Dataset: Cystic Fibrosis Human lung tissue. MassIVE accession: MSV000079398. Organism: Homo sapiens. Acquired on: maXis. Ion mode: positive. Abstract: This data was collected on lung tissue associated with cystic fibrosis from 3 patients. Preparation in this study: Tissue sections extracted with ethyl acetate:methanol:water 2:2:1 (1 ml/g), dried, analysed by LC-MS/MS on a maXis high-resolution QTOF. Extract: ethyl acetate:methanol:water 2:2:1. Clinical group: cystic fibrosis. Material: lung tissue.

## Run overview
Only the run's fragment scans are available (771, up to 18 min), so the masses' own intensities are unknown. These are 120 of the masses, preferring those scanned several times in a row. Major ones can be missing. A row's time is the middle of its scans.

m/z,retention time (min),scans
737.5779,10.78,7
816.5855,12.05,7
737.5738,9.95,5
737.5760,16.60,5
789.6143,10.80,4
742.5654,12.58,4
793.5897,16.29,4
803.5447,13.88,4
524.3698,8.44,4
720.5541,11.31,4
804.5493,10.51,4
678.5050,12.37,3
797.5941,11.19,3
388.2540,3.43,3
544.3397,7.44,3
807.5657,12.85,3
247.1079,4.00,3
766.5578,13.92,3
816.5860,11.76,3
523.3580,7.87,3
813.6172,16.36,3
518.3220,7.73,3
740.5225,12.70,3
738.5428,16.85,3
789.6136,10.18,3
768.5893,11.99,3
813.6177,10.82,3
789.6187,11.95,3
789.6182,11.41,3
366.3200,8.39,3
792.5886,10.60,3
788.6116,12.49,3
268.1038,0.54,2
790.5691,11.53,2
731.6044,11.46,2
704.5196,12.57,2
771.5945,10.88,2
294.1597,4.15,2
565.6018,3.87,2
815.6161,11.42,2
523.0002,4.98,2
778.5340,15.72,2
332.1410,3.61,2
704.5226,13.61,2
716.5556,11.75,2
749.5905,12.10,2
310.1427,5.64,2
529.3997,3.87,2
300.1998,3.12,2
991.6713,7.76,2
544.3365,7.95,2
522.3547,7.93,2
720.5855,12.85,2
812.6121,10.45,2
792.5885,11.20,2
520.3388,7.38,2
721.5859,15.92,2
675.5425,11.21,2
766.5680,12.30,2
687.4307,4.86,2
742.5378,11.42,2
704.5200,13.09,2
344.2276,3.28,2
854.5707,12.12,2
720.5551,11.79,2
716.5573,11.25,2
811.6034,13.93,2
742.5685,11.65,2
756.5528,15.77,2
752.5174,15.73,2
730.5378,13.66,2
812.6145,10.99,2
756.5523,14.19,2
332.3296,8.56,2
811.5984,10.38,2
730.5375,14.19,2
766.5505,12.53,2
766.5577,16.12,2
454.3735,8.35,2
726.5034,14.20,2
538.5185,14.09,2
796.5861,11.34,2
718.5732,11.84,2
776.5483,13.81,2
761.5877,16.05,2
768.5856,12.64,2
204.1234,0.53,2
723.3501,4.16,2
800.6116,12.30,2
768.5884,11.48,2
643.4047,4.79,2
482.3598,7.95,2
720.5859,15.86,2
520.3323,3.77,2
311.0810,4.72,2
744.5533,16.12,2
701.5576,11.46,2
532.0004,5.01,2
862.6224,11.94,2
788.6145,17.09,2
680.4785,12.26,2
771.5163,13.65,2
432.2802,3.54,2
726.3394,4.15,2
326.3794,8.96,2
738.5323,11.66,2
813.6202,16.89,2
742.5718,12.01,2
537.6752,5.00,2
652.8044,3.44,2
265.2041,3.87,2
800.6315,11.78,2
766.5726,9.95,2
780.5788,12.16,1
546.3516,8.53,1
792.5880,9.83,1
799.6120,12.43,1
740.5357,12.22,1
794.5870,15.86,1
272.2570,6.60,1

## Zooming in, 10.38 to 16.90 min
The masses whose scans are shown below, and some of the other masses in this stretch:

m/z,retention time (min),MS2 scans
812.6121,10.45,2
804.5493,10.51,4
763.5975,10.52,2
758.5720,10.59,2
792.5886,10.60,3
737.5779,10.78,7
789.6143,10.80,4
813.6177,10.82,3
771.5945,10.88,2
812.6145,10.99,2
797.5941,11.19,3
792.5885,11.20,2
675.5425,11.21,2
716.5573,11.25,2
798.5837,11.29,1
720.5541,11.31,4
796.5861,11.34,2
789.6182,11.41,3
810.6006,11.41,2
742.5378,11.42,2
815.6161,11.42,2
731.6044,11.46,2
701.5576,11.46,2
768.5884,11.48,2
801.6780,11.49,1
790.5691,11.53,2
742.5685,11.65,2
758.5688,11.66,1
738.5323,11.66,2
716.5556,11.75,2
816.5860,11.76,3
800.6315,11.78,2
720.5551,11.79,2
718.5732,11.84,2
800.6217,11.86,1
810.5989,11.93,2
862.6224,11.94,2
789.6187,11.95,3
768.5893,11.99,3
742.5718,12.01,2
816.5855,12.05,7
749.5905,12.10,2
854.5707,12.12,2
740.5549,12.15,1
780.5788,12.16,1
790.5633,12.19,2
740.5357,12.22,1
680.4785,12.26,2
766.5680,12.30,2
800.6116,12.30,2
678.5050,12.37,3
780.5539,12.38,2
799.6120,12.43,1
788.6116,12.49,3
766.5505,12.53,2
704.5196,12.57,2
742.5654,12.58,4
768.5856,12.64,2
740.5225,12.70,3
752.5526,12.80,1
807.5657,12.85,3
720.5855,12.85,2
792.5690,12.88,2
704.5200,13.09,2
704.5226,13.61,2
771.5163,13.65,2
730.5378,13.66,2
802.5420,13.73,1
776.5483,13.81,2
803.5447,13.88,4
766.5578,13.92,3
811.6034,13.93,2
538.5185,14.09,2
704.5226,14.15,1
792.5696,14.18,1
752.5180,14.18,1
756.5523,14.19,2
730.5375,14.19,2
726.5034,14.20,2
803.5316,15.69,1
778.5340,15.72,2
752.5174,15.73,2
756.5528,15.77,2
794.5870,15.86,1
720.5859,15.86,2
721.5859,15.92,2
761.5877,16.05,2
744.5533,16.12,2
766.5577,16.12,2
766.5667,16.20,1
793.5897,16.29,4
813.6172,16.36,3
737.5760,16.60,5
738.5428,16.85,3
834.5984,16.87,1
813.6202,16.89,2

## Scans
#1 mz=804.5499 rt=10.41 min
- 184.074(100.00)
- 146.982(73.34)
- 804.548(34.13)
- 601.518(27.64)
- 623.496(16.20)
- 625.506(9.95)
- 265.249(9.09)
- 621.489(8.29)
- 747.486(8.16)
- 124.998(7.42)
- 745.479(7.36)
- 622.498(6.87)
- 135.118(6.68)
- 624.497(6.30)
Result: Likely the lipid PC 38:7 (C46H78NO8P, [M+H]+). A better scan would help confirm this.
Annotated peaks:
601.518 = C39H69O4+
745.479 = C43H70O8P+ (C3H9N lost)
804.548 = C46H79NO8P+ (precursor)

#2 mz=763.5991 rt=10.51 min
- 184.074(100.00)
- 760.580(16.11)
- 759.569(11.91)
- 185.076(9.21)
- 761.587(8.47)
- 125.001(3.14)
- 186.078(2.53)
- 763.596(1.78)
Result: Formula only (level 4): C41H83N2O8P, [M+H]+.

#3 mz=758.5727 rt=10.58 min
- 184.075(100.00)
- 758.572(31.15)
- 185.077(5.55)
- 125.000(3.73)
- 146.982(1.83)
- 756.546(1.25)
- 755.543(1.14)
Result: Lipid: PC 34:2 (C42H80NO8P, [M+H]+).

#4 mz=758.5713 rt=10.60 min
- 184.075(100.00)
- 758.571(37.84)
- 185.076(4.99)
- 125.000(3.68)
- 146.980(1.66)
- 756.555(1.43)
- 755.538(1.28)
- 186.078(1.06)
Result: PC 34:2, C42H80NO8P, [M+H]+; phosphatidylcholine by its class-specific fragments.

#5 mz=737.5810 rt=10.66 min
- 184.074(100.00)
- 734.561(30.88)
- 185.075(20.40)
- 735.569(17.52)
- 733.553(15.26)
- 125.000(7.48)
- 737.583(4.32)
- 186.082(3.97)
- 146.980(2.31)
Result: Composition C39H82N2O8P+; not identified further.

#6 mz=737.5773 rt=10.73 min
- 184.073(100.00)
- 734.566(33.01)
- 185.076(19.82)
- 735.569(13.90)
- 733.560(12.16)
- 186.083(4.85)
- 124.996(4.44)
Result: Composition C39H82N2O8P+; not identified further.

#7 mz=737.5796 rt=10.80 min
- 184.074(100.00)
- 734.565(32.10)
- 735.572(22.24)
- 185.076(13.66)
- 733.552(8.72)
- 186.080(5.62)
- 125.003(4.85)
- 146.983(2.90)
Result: Composition C39H82N2O8P+; not identified further.

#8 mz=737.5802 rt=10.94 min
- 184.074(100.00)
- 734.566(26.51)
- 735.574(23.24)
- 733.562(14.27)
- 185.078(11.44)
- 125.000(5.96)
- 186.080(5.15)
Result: Composition C39H82N2O8P+; not identified further.

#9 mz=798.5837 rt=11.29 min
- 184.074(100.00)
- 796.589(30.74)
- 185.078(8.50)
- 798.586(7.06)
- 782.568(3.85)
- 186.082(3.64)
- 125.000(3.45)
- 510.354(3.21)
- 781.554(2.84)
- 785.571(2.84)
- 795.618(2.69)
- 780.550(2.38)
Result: Tentative composition C45H83NO8P+. The selected precursor is its M+2 isotope peak.

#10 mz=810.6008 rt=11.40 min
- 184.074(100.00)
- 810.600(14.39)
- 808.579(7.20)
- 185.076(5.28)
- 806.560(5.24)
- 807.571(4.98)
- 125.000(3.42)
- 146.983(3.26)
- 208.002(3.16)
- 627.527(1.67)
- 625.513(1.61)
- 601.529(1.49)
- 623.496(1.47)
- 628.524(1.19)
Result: Likely formula C46H84NO8P ([M+H]+, ion C46H85NO8P+). Likely class: Glycerophospholipids.

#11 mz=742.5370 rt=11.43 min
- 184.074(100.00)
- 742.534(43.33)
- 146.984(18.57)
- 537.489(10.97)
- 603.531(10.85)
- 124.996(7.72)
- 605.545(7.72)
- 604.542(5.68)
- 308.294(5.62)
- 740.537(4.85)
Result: Tentative composition C39H78NNaO8P+. Likely class: Glycerophospholipids. This ion alone may not settle the call.
Annotated peaks:
146.984 = C4H4O4P+
603.531 = C37H72NaO4+
604.542 = C35H75NO4P+
742.534 = C39H78NNaO8P+ (precursor)

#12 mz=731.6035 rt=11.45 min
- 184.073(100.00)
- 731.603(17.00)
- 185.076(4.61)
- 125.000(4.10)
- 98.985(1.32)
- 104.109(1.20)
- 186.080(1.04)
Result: Lipid: SM 36:1;O2 (C41H83N2O6P, [M+H]+). Sum composition; the individual chains are not resolved.

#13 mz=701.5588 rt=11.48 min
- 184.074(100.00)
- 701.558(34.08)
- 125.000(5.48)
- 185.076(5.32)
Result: Likely formula C39H77N2O6P ([M+H]+, ion C39H78N2O6P+). Likely class: Sphingolipids.

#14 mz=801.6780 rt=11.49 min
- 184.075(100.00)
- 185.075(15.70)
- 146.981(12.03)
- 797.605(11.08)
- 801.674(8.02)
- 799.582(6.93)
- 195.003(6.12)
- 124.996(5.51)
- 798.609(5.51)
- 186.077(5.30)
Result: A weak lead: SM 41:2;O2, C46H91N2O6P, [M+H]+. The selected precursor is its M+2 isotope peak.

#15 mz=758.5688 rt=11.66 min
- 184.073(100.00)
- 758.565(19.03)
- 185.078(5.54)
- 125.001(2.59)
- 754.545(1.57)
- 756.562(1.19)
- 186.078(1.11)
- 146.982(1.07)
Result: Fragments are those of a phosphatidylcholine. Mass fits PC 34:2, C42H80NO8P, as [M+H]+.

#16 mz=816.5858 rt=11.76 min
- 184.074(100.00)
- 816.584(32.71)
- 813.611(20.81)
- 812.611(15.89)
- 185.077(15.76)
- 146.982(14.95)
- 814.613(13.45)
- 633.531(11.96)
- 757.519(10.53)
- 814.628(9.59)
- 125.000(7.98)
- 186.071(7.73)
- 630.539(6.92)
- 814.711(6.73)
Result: Composition C46H84NNaO7P+; not identified further. Likely class: Glycerophospholipids. This ion alone may not settle the call.
Annotated peaks:
146.982 = C2H5NaO4P+
757.519 = C43H75NaO7P+ (C3H9N lost)
816.584 = C46H84NNaO7P+ (precursor)

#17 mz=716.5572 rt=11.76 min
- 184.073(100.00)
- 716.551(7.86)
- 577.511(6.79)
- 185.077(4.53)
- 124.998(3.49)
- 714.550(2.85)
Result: Level 3: PC O-32:2 | C40H78NO7P | [M+H]+. Only the total of carbons and double bonds is known.

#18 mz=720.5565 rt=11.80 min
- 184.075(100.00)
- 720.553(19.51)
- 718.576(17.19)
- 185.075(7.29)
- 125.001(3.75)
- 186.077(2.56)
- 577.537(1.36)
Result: PC 31:0, C39H78NO8P, [M+H]+; phosphatidylcholine by its class-specific fragments.

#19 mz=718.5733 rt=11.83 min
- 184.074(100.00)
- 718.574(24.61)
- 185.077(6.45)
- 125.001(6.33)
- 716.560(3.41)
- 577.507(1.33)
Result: Level 3: PC O-32:1 | C40H80NO7P | [M+H]+.

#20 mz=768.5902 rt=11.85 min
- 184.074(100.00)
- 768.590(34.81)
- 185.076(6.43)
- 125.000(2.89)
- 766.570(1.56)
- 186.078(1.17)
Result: Lipid: PC O-36:4 (C44H82NO7P, [M+H]+). Sum composition; the individual chains are not resolved.

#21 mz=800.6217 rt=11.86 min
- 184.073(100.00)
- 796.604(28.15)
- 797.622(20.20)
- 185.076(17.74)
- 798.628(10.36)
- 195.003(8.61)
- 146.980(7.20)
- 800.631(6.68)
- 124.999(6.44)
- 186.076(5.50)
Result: Likely formula C45H86NO8P ([M+H]+, ion C45H87NO8P+). Likely class: Glycerophospholipids.

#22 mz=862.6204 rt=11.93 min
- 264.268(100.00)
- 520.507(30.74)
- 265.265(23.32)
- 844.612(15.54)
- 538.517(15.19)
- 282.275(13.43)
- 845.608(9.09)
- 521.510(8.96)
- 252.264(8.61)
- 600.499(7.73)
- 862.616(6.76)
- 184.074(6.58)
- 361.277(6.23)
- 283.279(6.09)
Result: [M+H]+ of C46H87NO13. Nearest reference: Hex2Cer 18:1;O2/16:0; the fit is partial. (dihexosylceramide).
Annotated peaks:
264.268 = C18H34N+
520.507 = C34H66NO2+
538.517 = C34H68NO3+
844.612 = C46H86NO12+ (H2O lost)
862.616 = C46H88NO13+ (precursor)

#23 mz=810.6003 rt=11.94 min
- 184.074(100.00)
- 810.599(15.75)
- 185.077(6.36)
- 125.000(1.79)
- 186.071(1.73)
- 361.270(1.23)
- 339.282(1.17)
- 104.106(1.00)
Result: [M+H]+ of PC 38:4, C46H84NO8P (rule-based lipid annotation).

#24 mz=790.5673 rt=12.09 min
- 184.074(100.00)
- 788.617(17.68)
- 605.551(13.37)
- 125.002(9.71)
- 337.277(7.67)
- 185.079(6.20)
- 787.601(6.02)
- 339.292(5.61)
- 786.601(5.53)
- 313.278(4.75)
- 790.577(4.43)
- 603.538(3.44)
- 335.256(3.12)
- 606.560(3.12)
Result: Tentative composition C46H81NO7P+. A better scan would help confirm this.
Annotated peaks:
339.292 = C21H39O3+
605.551 = C39H73O4+
790.577 = C46H81NO7P+ (precursor)

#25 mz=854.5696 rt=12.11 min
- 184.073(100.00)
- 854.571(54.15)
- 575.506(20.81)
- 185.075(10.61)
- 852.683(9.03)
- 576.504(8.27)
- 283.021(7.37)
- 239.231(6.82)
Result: PC 42:10, C50H80NO8P, [M+H]+; phosphatidylcholine by its class-specific fragments.
Annotated peaks:
575.506 = C37H67O4+
854.571 = C50H81NO8P+ (precursor)

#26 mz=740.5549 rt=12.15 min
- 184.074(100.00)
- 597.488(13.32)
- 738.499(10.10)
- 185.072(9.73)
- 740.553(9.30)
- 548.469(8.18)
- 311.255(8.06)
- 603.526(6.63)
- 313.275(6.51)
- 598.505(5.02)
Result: [M+H]+ of PC O-34:4, C42H78NO7P (rule-based lipid annotation).
Annotated peaks:
313.275 = C19H37O3+
548.469 = C34H62NO4+
740.553 = C42H79NO7P+ (precursor)

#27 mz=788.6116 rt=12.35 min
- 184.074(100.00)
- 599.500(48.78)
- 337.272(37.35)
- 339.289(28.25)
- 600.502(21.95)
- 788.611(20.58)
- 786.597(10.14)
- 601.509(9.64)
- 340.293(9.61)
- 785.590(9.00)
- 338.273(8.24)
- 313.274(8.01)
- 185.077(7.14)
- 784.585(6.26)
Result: Likely formula C44H86NO8P ([M+H]+, ion C44H87NO8P+). Likely class: Glycerophospholipids.
Annotated peaks:
313.274 = C19H37O3+
337.272 = C21H37O3+
339.289 = C21H39O3+
788.611 = C44H87NO8P+ (precursor)

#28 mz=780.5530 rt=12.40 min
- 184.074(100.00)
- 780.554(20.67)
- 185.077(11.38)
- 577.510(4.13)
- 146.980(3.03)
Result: Likely formula C44H78NO8P ([M+H]+, ion C44H79NO8P+). Likely class: Glycerophospholipids.

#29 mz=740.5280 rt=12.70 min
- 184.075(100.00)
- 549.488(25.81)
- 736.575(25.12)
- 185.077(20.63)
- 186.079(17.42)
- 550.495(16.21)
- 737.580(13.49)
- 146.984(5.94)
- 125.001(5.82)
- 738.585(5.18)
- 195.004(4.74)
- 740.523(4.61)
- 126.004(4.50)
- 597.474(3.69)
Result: Tentative composition C41H75NO8P+.
Annotated peaks:
146.984 = C4H4O4P+
195.004 = C5H8O6P+
549.488 = C35H65O4+
550.495 = C31H69NO4P+
740.523 = C41H75NO8P+ (precursor)

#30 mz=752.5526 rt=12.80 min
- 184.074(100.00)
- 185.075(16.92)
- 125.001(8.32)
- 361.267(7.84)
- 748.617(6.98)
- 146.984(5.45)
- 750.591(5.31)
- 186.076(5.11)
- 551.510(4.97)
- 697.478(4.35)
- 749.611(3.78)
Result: Tentative composition C43H79NO7P+. A better scan would help confirm this.
Annotated peaks:
146.984 = C4H4O4P+

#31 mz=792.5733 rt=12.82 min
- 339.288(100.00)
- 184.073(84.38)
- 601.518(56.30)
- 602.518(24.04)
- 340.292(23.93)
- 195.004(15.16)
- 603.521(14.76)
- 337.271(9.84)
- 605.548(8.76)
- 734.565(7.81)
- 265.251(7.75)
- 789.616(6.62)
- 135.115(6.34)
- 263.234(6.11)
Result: Composition C42H83NO10P+; not identified further. Likely class: Glycerophospholipids.
Annotated peaks:
265.251 = C18H33O+
339.288 = C21H39O3+
601.518 = C39H69O4+
605.548 = C39H73O4+
734.565 = C40H81NO8P+ (C2H2O2 lost)

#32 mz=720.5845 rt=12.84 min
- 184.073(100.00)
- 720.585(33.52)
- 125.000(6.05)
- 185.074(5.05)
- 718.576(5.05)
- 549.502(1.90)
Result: [M+H]+ of PC O-32:0, C40H82NO7P.

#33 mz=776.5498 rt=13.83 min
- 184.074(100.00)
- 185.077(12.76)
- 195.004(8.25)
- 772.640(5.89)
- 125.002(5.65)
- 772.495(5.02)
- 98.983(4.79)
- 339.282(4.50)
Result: Tentative composition C41H79NO10P+.

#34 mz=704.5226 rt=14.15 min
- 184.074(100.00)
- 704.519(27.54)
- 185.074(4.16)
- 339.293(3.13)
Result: [M+H]+ of PC 30:1, C38H74NO8P.

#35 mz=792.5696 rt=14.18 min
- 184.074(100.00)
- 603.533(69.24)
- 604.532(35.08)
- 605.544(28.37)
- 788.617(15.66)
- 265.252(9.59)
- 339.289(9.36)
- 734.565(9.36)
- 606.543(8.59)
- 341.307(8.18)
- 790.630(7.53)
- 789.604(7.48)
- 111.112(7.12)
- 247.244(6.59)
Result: Tentative composition C42H83NO10P+. Likely class: Glycerophospholipids. A better scan would help confirm this.
Annotated peaks:
247.244 = C18H31+
265.252 = C18H33O+
339.289 = C21H39O3+
341.307 = C21H41O3+
603.533 = C39H71O4+
604.532 = C38H70NO4+
606.543 = C38H72NO4+
734.565 = C40H81NO8P+ (C2H2O2 lost)

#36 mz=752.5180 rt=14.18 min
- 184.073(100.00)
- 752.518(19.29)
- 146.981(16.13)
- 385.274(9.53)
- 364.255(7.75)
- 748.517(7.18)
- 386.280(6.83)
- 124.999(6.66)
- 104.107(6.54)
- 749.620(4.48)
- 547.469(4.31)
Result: Composition C40H76NNaO8P+; not identified further. Likely class: Glycerophospholipids. This ion alone may not settle the call.
Annotated peaks:
104.107 = C5H14NO+
146.981 = C2H5NaO4P+
752.518 = C40H76NNaO8P+ (precursor)

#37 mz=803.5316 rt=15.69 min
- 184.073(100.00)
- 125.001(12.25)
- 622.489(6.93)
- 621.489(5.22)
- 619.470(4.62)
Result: Tentative composition C44H78NNaO8P+. The selected precursor is its M+1 isotope peak.

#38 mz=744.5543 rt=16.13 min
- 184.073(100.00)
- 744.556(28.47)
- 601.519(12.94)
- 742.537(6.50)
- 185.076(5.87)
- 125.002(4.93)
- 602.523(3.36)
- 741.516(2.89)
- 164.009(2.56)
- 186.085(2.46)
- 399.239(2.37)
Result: Composition C41H79NO8P+; not identified further. Likely class: Glycerophospholipids.
Annotated peaks:
601.519 = C39H69O4+
744.556 = C41H79NO8P+ (precursor)

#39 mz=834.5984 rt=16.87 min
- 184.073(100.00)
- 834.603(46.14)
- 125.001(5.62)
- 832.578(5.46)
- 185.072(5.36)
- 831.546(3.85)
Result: phosphatidylcholine; PC 40:6; C48H84NO8P; [M+H]+.

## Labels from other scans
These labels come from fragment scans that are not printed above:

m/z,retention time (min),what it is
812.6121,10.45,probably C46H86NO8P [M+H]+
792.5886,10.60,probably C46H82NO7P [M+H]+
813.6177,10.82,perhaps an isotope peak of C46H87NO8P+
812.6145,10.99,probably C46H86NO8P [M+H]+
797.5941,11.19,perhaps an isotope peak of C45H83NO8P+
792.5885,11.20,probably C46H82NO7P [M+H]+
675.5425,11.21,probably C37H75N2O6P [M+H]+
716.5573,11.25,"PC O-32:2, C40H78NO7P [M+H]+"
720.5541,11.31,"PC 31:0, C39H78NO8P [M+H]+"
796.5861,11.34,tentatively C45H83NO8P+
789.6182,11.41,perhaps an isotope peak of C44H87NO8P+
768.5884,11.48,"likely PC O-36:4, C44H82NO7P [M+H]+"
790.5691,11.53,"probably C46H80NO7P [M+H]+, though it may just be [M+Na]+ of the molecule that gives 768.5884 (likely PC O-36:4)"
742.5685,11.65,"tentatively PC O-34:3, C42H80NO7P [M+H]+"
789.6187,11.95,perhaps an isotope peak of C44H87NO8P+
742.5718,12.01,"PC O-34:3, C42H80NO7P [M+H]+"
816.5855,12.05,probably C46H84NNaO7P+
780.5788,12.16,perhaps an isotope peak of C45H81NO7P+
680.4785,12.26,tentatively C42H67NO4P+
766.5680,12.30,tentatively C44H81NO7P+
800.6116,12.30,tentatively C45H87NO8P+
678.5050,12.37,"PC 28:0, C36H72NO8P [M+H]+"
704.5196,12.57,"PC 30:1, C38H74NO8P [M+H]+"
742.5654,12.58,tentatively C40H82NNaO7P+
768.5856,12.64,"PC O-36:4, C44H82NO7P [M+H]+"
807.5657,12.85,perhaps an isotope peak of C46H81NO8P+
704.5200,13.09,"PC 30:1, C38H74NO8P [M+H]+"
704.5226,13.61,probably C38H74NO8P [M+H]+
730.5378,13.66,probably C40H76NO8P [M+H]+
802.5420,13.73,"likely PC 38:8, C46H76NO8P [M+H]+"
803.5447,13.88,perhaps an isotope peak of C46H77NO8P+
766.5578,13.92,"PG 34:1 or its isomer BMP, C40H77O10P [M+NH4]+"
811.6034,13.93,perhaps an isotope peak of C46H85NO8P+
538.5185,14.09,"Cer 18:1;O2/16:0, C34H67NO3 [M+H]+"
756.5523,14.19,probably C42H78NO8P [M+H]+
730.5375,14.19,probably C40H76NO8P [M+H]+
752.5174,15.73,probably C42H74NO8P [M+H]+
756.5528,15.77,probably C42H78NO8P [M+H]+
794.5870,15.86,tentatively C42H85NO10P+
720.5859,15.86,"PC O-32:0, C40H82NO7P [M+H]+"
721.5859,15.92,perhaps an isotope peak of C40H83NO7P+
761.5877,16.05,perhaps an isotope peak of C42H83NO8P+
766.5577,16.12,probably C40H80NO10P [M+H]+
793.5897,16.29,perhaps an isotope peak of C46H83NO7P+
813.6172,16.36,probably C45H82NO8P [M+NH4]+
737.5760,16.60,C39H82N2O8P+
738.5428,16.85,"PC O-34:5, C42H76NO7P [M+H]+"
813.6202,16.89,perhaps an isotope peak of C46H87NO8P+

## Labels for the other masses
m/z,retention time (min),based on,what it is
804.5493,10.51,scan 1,"likely PC 38:7, C46H78NO8P [M+H]+"
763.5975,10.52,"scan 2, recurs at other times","probably C41H83N2O8P [M+H]+ (perhaps background, or a peak's tail)"
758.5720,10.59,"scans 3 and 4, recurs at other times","PC 34:2, C42H80NO8P [M+H]+ (perhaps background, or a peak's tail)"
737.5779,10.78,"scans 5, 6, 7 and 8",C39H82N2O8P+
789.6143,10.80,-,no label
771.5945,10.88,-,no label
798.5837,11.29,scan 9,perhaps an isotope peak of C45H83NO8P+
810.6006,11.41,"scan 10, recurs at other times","probably C46H84NO8P [M+H]+ (perhaps background, or a peak's tail)"
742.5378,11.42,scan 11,tentatively C39H78NNaO8P+
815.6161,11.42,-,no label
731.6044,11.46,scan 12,"SM 36:1;O2, C41H83N2O6P [M+H]+"
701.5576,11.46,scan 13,probably C39H77N2O6P [M+H]+
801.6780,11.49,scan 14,perhaps an isotope peak of C46H92N2O6P+
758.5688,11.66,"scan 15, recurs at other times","PC 34:2, C42H80NO8P [M+H]+ (perhaps background, or a peak's tail)"
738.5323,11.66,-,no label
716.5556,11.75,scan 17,"PC O-32:2, C40H78NO7P [M+H]+"
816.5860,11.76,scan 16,probably C46H84NNaO7P+
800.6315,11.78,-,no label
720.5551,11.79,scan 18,"PC 31:0, C39H78NO8P [M+H]+"
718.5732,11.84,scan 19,"PC O-32:1, C40H80NO7P [M+H]+"
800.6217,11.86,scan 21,probably C45H86NO8P [M+H]+
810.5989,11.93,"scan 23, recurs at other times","PC 38:4, C46H84NO8P [M+H]+ (perhaps background, or a peak's tail)"
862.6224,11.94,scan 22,"tentatively Hex2Cer 18:1;O2/16:0 or an isomer, C46H87NO13 [M+H]+"
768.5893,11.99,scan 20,"PC O-36:4, C44H82NO7P [M+H]+"
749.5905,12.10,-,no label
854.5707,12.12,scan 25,"PC 42:10, C50H80NO8P [M+H]+"
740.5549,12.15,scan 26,"PC O-34:4, C42H78NO7P [M+H]+"
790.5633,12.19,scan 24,tentatively C46H81NO7P+
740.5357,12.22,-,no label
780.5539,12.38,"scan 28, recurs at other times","probably C44H78NO8P [M+H]+ (perhaps background, or a peak's tail)"
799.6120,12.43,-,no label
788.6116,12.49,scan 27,probably C44H86NO8P [M+H]+
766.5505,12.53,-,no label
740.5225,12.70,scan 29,tentatively C41H75NO8P+
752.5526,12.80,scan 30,tentatively C43H79NO7P+
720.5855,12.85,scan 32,"PC O-32:0, C40H82NO7P [M+H]+"
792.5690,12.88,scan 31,C42H83NO10P+
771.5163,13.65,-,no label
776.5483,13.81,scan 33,tentatively C41H79NO10P+
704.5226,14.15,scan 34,"PC 30:1, C38H74NO8P [M+H]+"
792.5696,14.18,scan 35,tentatively C42H83NO10P+
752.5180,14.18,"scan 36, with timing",probably [M+Na]+ of the molecule that gives 730.5375 (C40H76NO8P)
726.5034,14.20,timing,probably [M+Na]+ of the molecule that gives 704.5226 (PC 30:1)
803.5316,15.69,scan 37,perhaps an isotope peak of C44H78NNaO8P+
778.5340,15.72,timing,probably [M+Na]+ of the molecule that gives 756.5528 (C42H78NO8P)
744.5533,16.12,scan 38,C41H79NO8P+
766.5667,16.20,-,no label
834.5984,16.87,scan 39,"PC 40:6, C48H84NO8P [M+H]+"

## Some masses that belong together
- At 14.15 min, 2 masses probably come from one molecule, PC 30:1 (C38H74NO8P): 704.5226 [M+H]+ and 726.5034 [M+Na]+.
- At 14.19 min, 2 masses probably come from one molecule, C40H76NO8P: 730.5375 [M+H]+ and 752.5180 [M+Na]+.
- At 15.77 min, 2 masses probably come from one molecule, C42H78NO8P: 756.5528 [M+H]+ and 778.5340 [M+Na]+.